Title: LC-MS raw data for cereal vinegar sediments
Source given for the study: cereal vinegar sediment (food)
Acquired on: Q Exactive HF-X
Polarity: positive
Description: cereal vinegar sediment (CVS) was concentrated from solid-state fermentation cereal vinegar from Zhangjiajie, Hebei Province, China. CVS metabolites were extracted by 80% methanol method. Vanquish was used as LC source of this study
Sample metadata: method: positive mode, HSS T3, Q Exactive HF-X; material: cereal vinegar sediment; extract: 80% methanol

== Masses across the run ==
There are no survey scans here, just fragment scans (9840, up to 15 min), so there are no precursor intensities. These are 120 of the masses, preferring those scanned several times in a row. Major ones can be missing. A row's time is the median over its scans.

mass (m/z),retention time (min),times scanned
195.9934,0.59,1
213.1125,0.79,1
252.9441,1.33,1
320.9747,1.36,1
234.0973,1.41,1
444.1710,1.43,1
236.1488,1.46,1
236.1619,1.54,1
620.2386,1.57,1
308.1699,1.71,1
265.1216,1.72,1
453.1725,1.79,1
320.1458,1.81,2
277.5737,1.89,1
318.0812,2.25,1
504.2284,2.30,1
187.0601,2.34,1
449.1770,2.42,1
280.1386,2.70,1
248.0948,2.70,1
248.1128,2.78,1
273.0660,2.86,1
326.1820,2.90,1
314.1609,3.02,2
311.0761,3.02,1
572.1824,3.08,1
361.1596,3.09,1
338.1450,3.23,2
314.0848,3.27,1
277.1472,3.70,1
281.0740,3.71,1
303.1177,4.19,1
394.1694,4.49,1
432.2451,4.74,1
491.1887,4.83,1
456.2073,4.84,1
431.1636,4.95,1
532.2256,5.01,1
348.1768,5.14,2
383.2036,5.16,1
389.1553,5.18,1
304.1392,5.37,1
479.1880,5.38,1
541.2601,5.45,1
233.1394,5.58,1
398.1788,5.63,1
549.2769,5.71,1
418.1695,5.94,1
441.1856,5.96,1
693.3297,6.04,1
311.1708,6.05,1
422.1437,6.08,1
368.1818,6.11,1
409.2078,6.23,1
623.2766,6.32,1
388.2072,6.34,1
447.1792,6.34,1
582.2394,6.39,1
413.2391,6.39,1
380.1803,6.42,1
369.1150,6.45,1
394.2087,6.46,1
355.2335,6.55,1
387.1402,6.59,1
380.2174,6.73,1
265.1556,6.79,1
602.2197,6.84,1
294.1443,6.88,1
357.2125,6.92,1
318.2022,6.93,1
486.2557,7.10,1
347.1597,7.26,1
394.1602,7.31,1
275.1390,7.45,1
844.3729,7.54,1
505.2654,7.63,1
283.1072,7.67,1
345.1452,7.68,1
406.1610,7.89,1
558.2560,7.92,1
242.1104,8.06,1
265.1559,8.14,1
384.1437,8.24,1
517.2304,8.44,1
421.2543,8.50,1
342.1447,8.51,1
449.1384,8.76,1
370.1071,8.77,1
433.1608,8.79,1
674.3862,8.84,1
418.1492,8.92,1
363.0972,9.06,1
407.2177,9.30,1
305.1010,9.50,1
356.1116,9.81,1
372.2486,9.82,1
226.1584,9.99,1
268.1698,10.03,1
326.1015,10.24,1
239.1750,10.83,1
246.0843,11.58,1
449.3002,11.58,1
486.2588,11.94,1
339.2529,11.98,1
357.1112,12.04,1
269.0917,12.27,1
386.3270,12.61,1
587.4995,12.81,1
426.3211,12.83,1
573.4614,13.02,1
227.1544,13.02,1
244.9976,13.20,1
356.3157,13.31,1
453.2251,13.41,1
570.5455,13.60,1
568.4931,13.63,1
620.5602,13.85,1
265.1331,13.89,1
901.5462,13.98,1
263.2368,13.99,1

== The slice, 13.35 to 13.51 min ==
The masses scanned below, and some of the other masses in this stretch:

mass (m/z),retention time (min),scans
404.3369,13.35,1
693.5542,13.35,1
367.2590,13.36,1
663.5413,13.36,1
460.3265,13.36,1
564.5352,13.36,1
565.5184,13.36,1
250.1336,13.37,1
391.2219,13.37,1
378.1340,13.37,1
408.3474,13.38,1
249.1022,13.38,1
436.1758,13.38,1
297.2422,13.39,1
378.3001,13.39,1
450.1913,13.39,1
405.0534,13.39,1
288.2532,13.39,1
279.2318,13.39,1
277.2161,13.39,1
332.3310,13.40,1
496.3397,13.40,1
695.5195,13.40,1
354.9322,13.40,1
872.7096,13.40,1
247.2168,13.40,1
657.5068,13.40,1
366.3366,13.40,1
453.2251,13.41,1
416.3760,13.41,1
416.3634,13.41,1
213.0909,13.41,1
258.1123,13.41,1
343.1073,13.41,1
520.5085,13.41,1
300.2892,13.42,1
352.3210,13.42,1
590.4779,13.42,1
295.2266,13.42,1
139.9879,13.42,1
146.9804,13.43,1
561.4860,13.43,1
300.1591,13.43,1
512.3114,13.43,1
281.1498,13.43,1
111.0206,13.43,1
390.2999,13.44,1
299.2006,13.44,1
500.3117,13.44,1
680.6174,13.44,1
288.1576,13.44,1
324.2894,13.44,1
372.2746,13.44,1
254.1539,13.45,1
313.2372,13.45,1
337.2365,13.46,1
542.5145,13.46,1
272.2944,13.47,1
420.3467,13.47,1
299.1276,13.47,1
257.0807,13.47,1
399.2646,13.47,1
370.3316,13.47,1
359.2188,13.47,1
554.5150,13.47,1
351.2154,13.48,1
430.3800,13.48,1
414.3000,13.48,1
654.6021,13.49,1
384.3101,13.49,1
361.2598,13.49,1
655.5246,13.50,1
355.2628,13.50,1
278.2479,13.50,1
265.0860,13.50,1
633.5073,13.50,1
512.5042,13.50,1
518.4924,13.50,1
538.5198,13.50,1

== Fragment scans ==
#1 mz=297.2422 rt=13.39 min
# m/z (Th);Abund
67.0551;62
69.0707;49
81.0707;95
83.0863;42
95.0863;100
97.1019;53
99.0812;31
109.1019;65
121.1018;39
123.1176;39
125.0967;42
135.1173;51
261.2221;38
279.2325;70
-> The ion is C18H33O3+.
Assigned peaks: 67.0551 C5H7+ | 69.0707 C5H9+ | 81.0707 C6H9+ | 83.0863 C6H11+ | 95.0863 C7H11+ | 97.1019 C7H13+ | 99.0812 C6H11O+ (C12H22O2 lost) | 109.1019 C8H13+ (C10H20O3 lost) | 121.1018 C9H13+ (C9H20O3 lost) | 123.1176 C9H15+ (C9H18O3 lost) | 125.0967 C8H13O+ (C10H20O2 lost) | 135.1173 C10H15+ (C8H18O3 lost) | 261.2221 C18H29O+ (2 H2O lost) | 279.2325 C18H31O2+ (H2O lost)

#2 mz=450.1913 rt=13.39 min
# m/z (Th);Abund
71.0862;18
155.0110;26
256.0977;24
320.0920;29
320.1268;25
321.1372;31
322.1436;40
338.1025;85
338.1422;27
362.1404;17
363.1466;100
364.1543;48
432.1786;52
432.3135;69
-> Small ions: 71.0862 C5H11+.

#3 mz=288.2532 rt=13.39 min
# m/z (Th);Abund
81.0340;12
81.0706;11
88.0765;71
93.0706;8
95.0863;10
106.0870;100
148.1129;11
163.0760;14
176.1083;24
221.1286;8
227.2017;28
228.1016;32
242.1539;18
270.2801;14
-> [M+H]+ of C16H33NO3; a weak lead is Lauryl diethanolamide, CCCCCCCCCCCC(=O)N(CCO)CCO or something close to it. Likely class: Fatty Acyls.
Assigned peaks: 81.0340 C5H5O+ | 81.0706 C6H9+ | 88.0765 C4H10NO+ | 93.0706 C7H9+ | 95.0863 C7H11+ | 106.0870 C4H12NO2+ (C12H22O lost) | 148.1129 C10H14N+ | 227.2017 C14H27O2+ (C2H7NO lost)

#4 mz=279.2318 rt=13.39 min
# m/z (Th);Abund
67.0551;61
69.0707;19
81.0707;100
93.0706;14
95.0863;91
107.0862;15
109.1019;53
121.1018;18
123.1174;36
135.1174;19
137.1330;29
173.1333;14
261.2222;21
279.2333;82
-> The ion is C18H31O2+. Likely class: Fatty Acyls.
Assigned peaks: 67.0551 C5H7+ | 69.0707 C5H9+ | 81.0707 C6H9+ (C12H22O2 lost) | 93.0706 C7H9+ (C11H22O2 lost) | 95.0863 C7H11+ (C11H20O2 lost) | 107.0862 C8H11+ (C10H20O2 lost) | 109.1019 C8H13+ (C10H18O2 lost) | 121.1018 C9H13+ (C9H18O2 lost) | 123.1174 C9H15+ (C9H16O2 lost) | 135.1174 C10H15+ (C8H16O2 lost) | 137.1330 C10H17+ (C8H14O2 lost) | 261.2222 C18H29O+ (H2O lost) | 279.2333 precursor

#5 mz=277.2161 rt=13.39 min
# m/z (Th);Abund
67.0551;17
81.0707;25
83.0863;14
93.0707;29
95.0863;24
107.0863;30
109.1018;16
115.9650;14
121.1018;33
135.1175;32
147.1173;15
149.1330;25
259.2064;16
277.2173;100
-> The ion is C18H29O2+.
Assigned peaks: 67.0551 C5H7+ | 81.0707 C6H9+ (C12H20O2 lost) | 83.0863 C6H11+ (C12H18O2 lost) | 93.0707 C7H9+ (C11H20O2 lost) | 95.0863 C7H11+ (C11H18O2 lost) | 107.0863 C8H11+ (C10H18O2 lost) | 109.1018 C8H13+ (C10H16O2 lost) | 121.1018 C9H13+ (C9H16O2 lost) | 135.1175 C10H15+ (C8H14O2 lost) | 147.1173 C11H15+ (C7H14O2 lost) | 149.1330 C11H17+ (C7H12O2 lost) | 259.2064 C18H27O+ (H2O lost) | 277.2173 precursor

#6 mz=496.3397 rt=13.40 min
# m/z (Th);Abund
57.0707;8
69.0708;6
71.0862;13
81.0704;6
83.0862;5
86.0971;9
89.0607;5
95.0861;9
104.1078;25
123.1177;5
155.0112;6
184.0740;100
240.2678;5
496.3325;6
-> lysophosphatidylcholine; LPC 16:0; C24H50NO7P; [M+H]+. Branching and the place of the chain on the backbone are not determined.
Assigned peaks: 57.0707 C4H9+ | 69.0708 C5H9+ | 71.0862 C5H11+ | 81.0704 C6H9+ | 83.0862 C6H11+ | 86.0971 C5H12N+ | 95.0861 C7H11+ | 104.1078 C5H14NO+ | 123.1177 C9H15+ | 155.0112 C3H8O5P+ | 184.0740 C5H15NO4P+

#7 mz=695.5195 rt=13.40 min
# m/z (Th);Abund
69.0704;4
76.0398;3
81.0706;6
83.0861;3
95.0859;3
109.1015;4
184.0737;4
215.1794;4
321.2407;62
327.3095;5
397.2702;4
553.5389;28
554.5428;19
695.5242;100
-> Small ions: 109.1015 C8H13+, 95.0859 C7H11+, 83.0861 C6H11+, 81.0706 C6H9+, 76.0398 C2H6NO2+, 69.0704 C5H9+.

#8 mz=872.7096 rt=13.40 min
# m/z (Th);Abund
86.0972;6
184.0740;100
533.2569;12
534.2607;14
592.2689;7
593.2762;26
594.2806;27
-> phosphatidylcholine; PC 42:1; C50H98NO8P; [M+H]+.
Assigned peaks: 86.0972 C5H12N+ | 184.0740 C5H15NO4P+

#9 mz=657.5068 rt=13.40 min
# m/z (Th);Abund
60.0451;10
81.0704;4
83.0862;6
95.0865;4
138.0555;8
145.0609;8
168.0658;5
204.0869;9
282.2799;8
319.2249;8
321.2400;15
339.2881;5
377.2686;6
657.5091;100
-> Small ions: 145.0609 C5H9N2O3+, 138.0555 C7H8NO2+, 95.0865 C7H11+, 83.0862 C6H11+, 81.0704 C6H9+, 60.0451 C2H6NO+.

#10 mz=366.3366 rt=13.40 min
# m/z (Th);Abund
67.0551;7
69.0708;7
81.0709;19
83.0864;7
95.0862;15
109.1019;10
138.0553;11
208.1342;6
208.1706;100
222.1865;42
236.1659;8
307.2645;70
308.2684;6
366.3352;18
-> The ion is C23H44NO2+.
Assigned peaks: 67.0551 C5H7+ | 69.0708 C5H9+ | 81.0709 C6H9+ | 83.0864 C6H11+ | 95.0862 C7H11+ | 109.1019 C8H13+ | 208.1706 C13H22NO+ (C10H22O lost) | 222.1865 C14H24NO+ (C9H20O lost) | 307.2645 C20H35O2+ (C3H9N lost) | 366.3352 precursor

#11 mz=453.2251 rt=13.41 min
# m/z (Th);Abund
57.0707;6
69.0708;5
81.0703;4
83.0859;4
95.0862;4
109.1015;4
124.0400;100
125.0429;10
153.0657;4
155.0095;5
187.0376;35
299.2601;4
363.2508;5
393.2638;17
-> Small ions: 124.0400 C6H6NO2+, 57.0707 C4H9+.

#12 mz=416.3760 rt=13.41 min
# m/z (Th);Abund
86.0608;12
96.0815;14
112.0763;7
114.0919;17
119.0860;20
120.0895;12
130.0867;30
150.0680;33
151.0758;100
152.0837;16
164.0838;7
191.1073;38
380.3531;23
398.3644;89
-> Small ions: 130.0867 C6H12NO2+, 119.0860 C9H11+, 114.0919 C6H12NO+, 112.0763 C6H10NO+, 96.0815 C6H10N+, 86.0608 C4H8NO+.

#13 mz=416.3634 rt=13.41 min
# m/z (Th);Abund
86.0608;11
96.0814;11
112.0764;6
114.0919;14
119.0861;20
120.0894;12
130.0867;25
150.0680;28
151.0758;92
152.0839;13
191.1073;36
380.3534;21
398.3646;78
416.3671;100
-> Small ions: 130.0867 C6H12NO2+, 119.0861 C9H11+, 114.0919 C6H12NO+, 112.0764 C6H10NO+, 96.0814 C6H10N+, 86.0608 C4H8NO+.

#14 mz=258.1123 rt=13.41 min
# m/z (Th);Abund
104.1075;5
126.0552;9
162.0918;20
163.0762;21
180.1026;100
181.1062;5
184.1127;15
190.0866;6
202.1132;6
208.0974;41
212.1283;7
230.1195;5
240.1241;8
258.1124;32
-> The ion is C15H16NO3+.

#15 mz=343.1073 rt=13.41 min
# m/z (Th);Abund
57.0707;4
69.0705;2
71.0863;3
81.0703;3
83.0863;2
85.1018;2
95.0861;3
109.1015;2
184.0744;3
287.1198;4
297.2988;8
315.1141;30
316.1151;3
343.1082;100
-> Neutral losses: CO to 315.1141. Tentative formulas, best first: C21H15N2O3+ 0.65; C12H25O7P2+ 0.31. Top candidate: [M+H]+ of C21H14N2O3. Assuming C21H15N2O3+: fragment formulas: 315.1141 C20H15N2O2+, 287.1198 C19H15N2O+.

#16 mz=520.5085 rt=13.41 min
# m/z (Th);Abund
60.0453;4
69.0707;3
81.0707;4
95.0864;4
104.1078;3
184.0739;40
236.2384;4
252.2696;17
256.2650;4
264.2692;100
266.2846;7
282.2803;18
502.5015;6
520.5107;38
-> Lipid: Cer 18:1;O2/16:0 (C34H67NO3, [M+H-H2O]+).
Assigned peaks: 236.2384 C16H30N+ | 252.2696 C17H34N+ | 264.2692 C18H34N+ | 266.2846 C18H36N+ | 282.2803 C18H36NO+ | 502.5015 C34H64NO+ (H2O lost) | 520.5107 precursor

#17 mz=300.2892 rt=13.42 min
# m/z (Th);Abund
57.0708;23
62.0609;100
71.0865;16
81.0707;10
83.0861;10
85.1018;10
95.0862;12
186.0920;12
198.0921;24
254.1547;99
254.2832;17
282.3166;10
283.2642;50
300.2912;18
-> N-acylethanolamine; NAE 16:0; C18H37NO2; [M+H]+.
Assigned peaks: 57.0708 C4H9+ | 62.0609 C2H8NO+ | 71.0865 C5H11+ | 81.0707 C6H9+ | 83.0861 C6H11+ | 85.1018 C6H13+ | 95.0862 C7H11+ | 283.2642 C18H35O2+ (NH3 lost) | 300.2912 precursor

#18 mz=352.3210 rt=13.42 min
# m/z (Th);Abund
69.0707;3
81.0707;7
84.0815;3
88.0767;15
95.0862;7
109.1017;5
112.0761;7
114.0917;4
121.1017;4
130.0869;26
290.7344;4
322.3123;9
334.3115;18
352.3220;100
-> The ion is C22H42NO2+.
Assigned peaks: 69.0707 C5H9+ | 81.0707 C6H9+ | 84.0815 C5H10N+ | 88.0767 C4H10NO+ | 95.0862 C7H11+ | 109.1017 C8H13+ | 112.0761 C6H10NO+ | 114.0917 C6H12NO+ | 121.1017 C9H13+ | 130.0869 C6H12NO2+ | 322.3123 C21H40NO+ (CH2O lost) | 334.3115 C22H40NO+ (H2O lost) | 352.3220 precursor

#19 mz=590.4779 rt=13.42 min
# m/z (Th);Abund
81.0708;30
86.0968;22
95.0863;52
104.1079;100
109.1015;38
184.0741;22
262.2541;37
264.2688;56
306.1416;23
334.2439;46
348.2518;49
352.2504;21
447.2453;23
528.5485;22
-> Best ion formula, uncertain: C36H64NO5+.
Assigned peaks: 81.0708 C6H9+ | 86.0968 C5H12N+ | 95.0863 C7H11+ | 104.1079 C5H14NO+ | 109.1015 C8H13+ | 262.2541 C18H32N+ | 264.2688 C18H34N+ | 352.2504 C20H34NO4+

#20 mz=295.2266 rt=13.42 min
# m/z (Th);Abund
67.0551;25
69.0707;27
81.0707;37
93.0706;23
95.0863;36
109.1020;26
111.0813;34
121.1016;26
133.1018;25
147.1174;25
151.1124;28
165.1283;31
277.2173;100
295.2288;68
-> The ion is C18H31O3+.
Assigned peaks: 67.0551 C5H7+ | 69.0707 C5H9+ | 81.0707 C6H9+ | 93.0706 C7H9+ | 95.0863 C7H11+ | 109.1020 C8H13+ (C10H18O3 lost) | 111.0813 C7H11O+ (C11H20O2 lost) | 121.1016 C9H13+ (C9H18O3 lost) | 133.1018 C10H13+ (C8H18O3 lost) | 147.1174 C11H15+ (C7H16O3 lost) | 151.1124 C10H15O+ (C8H16O2 lost) | 165.1283 C11H17O+ (C7H14O2 lost) | 277.2173 C18H29O2+ (H2O lost) | 295.2288 precursor

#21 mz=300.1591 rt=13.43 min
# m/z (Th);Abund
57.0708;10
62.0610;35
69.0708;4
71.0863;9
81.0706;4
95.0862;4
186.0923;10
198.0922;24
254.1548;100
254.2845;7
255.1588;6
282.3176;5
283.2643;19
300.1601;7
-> The ion is C18H22NO3+.
Assigned peaks: 57.0708 C4H9+ | 62.0610 C2H8NO+ | 71.0863 C5H11+ | 95.0862 C7H11+ | 186.0923 C12H12NO+ (C6H10O2 lost) | 198.0922 C13H12NO+ (C5H10O2 lost) | 254.1548 C17H20NO+ (CH2O2 lost) | 300.1601 precursor

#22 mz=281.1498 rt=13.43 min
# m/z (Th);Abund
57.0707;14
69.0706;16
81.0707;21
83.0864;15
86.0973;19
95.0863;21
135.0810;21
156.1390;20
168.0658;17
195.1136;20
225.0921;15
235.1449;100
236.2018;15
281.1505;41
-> Best ion formula, uncertain: C14H21N2O4+. Likely class: Carboxylic acids and derivatives.
Structure candidates for C14H20N2O4 [M+H]+, most likely first: CCC(C)C(N=Cc1c(CO)cnc(C)c1O)C(=O)O, p=30% | 2-[(2-amino-5-methoxybenzoyl)amino]-3-methylpentanoic acid, CCC(C)C(NC(=O)c1cc(OC)ccc1N)C(=O)O, p=5% | CCC(C)C(NC(=O)c1noc2c1CCCC2)C(=O)O, p=4% | CCC(C)C(NC(=O)c1cc(C(C)=O)cn1C)C(=O)O, p=4% | CCC(C)C(NC(=O)c1c(C)cc(C)[nH]c1=O)C(=O)O, p=3% | none of these, p=54%
Assigned peaks: 57.0707 C4H9+ | 69.0706 C5H9+ | 81.0707 C6H9+ | 83.0864 C6H11+ (C8H10N2O4 lost) | 86.0973 C5H12N+ (C9H9NO4 lost) | 95.0863 C7H11+ (C7H10N2O4 lost) | 135.0810 C9H11O+ (C5H10N2O3 lost) | 156.1390 C9H18NO+ (C5H3NO3 lost) | 168.0658 C8H10NO3+ (C6H11NO lost) | 195.1136 C10H15N2O2+ (C4H6O2 lost) | 235.1449 C13H19N2O2+ (CH2O2 lost) | 281.1505 precursor

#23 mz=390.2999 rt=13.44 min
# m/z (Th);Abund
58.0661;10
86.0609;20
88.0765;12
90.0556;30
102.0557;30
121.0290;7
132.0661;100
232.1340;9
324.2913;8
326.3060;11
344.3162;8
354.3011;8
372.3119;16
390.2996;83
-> Tentative formulas, best first: C24H40NO3+ 0.89. Top candidate: [M+H]+ of C24H39NO3. Assuming C24H40NO3+: assigned ions: 324.2913 C20H38NO2+, 232.1340 C14H18NO2+, 132.0661 C5H10NO3+, 121.0290 C7H5O2+, 102.0557 C4H8NO2+, 90.0556 C3H8NO2+, 88.0765 C4H10NO+, 86.0609 C4H8NO+, 58.0661 C3H8N+.

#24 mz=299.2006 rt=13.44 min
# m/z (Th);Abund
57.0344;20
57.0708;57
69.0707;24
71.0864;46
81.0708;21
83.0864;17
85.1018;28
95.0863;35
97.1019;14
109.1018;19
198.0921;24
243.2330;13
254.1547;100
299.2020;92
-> Best ion formula, uncertain: C20H27O2+.
Assigned peaks: 57.0344 C3H5O+ | 57.0708 C4H9+ | 69.0707 C5H9+ | 71.0864 C5H11+ | 81.0708 C6H9+ | 83.0864 C6H11+ | 85.1018 C6H13+ | 95.0863 C7H11+ | 97.1019 C7H13+ | 109.1018 C8H13+ (C12H14O2 lost) | 299.2020 precursor

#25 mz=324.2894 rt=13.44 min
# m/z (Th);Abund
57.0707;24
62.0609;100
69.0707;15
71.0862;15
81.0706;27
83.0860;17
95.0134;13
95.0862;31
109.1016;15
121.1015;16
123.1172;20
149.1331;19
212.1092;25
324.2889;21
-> [M+H]+ of NAE 18:2, C20H37NO2 (rule-based lipid annotation).
Assigned peaks: 57.0707 C4H9+ | 62.0609 C2H8NO+ | 69.0707 C5H9+ | 71.0862 C5H11+ | 81.0706 C6H9+ | 83.0860 C6H11+ | 95.0134 C5H3O2+ | 95.0862 C7H11+ | 109.1016 C8H13+ | 121.1015 C9H13+ | 123.1172 C9H15+ | 149.1331 C11H17+ (C9H21NO2 lost) | 324.2889 precursor

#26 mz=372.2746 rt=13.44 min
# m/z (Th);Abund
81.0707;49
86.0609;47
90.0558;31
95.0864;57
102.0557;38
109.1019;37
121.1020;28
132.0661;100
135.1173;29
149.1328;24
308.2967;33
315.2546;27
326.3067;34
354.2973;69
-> Best ion formula, uncertain: C20H38NO5+.
Assigned peaks: 81.0707 C6H9+ | 86.0609 C4H8NO+ | 90.0558 C3H8NO2+ | 95.0864 C7H11+ | 102.0557 C4H8NO2+ | 109.1019 C8H13+ | 121.1020 C9H13+ | 132.0661 C5H10NO3+ | 135.1173 C10H15+ | 149.1328 C11H17+ | 315.2546 C18H35O4+ (C2H3NO lost)

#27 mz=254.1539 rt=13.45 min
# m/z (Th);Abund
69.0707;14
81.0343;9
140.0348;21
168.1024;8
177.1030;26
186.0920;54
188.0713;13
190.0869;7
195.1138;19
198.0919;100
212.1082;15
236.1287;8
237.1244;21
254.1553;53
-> C17H20NO+; most likely C17H19NO as [M+H]+. No structure assigned.
Assigned peaks: 69.0707 C5H9+ (C12H11NO lost) | 81.0343 C5H5O+ (C12H15N lost) | 186.0920 C12H12NO+ (C5H8 lost) | 198.0919 C13H12NO+ (C4H8 lost) | 212.1082 C14H14NO+ (C3H6 lost) | 254.1553 precursor

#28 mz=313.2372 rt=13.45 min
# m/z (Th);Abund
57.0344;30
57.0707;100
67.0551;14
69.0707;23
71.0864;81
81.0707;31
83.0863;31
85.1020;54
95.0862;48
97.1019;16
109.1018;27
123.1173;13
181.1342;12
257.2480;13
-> The ion is C18H33O4+.
Assigned peaks: 57.0344 C3H5O+ | 57.0707 C4H9+ | 67.0551 C5H7+ | 69.0707 C5H9+ | 71.0864 C5H11+ | 81.0707 C6H9+ | 83.0863 C6H11+ | 85.1020 C6H13+ | 95.0862 C7H11+ | 97.1019 C7H13+ | 109.1018 C8H13+ | 123.1173 C9H15+ (C9H18O4 lost) | 257.2480 C16H33O2+ (C2O2 lost)

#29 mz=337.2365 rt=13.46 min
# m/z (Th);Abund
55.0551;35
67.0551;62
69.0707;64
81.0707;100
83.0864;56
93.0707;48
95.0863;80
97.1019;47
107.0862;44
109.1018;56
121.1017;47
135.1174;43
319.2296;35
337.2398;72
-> Level 4: C20H33O4+.
Assigned peaks: 55.0551 C4H7+ | 67.0551 C5H7+ | 69.0707 C5H9+ | 81.0707 C6H9+ | 83.0864 C6H11+ | 93.0707 C7H9+ | 95.0863 C7H11+ | 97.1019 C7H13+ | 107.0862 C8H11+ | 109.1018 C8H13+ | 121.1017 C9H13+ | 135.1174 C10H15+ | 337.2398 precursor

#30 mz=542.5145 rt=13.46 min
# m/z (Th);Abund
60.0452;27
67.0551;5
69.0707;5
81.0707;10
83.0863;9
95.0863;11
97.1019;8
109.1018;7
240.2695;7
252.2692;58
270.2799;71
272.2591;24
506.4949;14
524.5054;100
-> C33H68NO4+; most likely C33H67NO4 as [M+H]+. No structure assigned. Likely class: Sphingolipids.
Assigned peaks: 60.0452 C2H6NO+ | 67.0551 C5H7+ | 69.0707 C5H9+ | 81.0707 C6H9+ | 83.0863 C6H11+ | 95.0863 C7H11+ | 97.1019 C7H13+ | 109.1018 C8H13+ | 240.2695 C16H34N+ | 252.2692 C17H34N+ | 270.2799 C17H36NO+ | 272.2591 C16H34NO2+ | 506.4949 C33H64NO2+ (2 H2O lost) | 524.5054 C33H66NO3+ (H2O lost)

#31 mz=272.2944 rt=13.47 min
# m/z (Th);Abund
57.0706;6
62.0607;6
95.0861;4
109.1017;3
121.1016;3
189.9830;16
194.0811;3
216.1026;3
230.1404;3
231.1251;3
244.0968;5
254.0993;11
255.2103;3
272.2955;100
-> Best ion formula, uncertain: C17H38NO+.

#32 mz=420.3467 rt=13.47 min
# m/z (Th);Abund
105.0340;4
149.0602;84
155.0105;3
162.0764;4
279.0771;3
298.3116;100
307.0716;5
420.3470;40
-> Best ion formula, uncertain: C26H46NO3+.
Assigned peaks: 105.0340 C7H5O+ | 149.0602 C9H9O2+ | 298.3116 C19H40NO+ (C7H6O2 lost) | 420.3470 precursor

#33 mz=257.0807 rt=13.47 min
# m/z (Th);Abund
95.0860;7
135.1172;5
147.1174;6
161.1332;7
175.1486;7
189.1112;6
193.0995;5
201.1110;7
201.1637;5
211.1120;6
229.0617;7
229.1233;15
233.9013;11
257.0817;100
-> Best ion formula, uncertain: C15H13O4+. This spectrum alone may not be enough to confirm it.

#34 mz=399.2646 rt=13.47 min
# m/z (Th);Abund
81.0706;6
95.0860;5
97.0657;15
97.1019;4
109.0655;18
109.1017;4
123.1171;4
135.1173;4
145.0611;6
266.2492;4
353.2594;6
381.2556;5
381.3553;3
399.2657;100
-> C24H35N2O3+ fits the precursor's mass; [M+H]+ of C24H34N2O3. Structure not assigned.
Assigned peaks: 81.0706 C6H9+ | 95.0860 C7H11+ | 97.0657 C6H9O+ | 97.1019 C7H13+ | 109.0655 C7H9O+ | 109.1017 C8H13+ | 123.1171 C9H15+ | 135.1173 C10H15+ | 145.0611 C5H9N2O3+ | 353.2594 C23H33N2O+ (CH2O2 lost) | 381.2556 C24H33N2O2+ (H2O lost) | 399.2657 precursor

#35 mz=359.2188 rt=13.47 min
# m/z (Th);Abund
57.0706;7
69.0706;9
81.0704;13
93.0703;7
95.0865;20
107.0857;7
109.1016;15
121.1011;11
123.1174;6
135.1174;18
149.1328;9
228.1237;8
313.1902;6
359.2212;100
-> Best ion formula, uncertain: C20H32NaO4+.
Assigned peaks: 57.0706 C4H9+ | 69.0706 C5H9+ | 81.0704 C6H9+ | 93.0703 C7H9+ | 95.0865 C7H11+ | 107.0857 C8H11+ | 109.1016 C8H13+ | 121.1011 C9H13+ | 123.1174 C9H15+ | 135.1174 C10H15+ | 149.1328 C11H17+ | 359.2212 precursor

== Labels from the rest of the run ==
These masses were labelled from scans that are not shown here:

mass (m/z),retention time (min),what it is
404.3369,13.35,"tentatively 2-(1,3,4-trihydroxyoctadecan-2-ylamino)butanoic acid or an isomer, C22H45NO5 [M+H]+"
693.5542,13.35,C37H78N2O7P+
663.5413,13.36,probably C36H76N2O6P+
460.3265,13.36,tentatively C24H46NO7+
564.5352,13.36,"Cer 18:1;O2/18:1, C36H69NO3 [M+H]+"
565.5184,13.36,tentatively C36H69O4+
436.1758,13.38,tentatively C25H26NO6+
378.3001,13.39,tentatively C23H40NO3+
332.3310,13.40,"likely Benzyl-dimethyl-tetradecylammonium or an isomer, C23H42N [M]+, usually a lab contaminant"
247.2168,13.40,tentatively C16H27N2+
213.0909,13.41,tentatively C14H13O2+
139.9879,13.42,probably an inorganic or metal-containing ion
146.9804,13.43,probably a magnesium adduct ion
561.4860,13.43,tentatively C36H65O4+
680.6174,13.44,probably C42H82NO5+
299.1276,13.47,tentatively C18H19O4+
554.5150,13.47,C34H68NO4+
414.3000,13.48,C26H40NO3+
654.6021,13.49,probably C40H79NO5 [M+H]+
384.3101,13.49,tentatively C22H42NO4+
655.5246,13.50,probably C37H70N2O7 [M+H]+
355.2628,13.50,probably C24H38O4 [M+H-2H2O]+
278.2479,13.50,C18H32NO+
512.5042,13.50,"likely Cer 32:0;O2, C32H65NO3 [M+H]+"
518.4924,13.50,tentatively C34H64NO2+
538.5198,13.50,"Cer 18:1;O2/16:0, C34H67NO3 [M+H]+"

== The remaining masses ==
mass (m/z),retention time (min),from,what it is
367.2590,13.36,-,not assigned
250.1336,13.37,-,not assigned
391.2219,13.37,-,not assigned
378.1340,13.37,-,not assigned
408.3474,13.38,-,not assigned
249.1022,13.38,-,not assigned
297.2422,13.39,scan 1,C18H33O3+
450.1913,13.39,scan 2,not assigned
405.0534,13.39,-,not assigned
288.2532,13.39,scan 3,"tentatively Lauryl diethanolamide or an isomer, C16H33NO3 [M+H]+, usually a lab contaminant"
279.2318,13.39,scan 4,C18H31O2+
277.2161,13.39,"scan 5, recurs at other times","C18H29O2+ (perhaps background, or a peak's tail)"
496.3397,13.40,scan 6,"LPC 16:0, C24H50NO7P [M+H]+"
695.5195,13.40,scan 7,not assigned
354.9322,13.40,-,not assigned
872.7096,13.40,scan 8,"PC 42:1, C50H98NO8P [M+H]+"
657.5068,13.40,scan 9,not assigned
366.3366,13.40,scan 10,C23H44NO2+
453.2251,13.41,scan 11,not assigned
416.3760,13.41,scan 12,not assigned
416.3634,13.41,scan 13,not assigned
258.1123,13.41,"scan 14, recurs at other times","probably C15H16NO3+ (perhaps background, or a peak's tail)"
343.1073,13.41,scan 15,not assigned
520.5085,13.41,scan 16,"Cer 18:1;O2/16:0, C34H67NO3 [M+H-H2O]+"
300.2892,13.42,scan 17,"NAE 16:0, C18H37NO2 [M+H]+"
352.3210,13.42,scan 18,C22H42NO2+
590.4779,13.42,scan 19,tentatively C36H64NO5+
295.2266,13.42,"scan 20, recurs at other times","C18H31O3+ (perhaps background, or a peak's tail)"
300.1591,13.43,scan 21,C18H22NO3+
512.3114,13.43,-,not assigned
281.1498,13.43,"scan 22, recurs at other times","tentatively C14H21N2O4+ (perhaps background, or a peak's tail)"
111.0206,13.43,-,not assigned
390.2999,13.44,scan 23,not assigned
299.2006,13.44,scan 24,tentatively C20H27O2+
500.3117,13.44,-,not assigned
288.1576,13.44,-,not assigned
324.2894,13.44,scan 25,"NAE 18:2, C20H37NO2 [M+H]+"
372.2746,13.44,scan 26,tentatively C20H38NO5+
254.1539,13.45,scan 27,probably C17H19NO [M+H]+
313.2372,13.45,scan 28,C18H33O4+
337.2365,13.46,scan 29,C20H33O4+
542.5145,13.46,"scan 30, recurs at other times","probably C33H67NO4 [M+H]+ (perhaps background, or a peak's tail)"
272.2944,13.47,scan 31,tentatively C17H38NO+
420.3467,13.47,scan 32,tentatively C26H46NO3+
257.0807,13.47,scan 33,tentatively C15H13O4+
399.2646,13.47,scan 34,probably C24H34N2O3 [M+H]+
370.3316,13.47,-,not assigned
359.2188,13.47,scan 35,tentatively C20H32NaO4+
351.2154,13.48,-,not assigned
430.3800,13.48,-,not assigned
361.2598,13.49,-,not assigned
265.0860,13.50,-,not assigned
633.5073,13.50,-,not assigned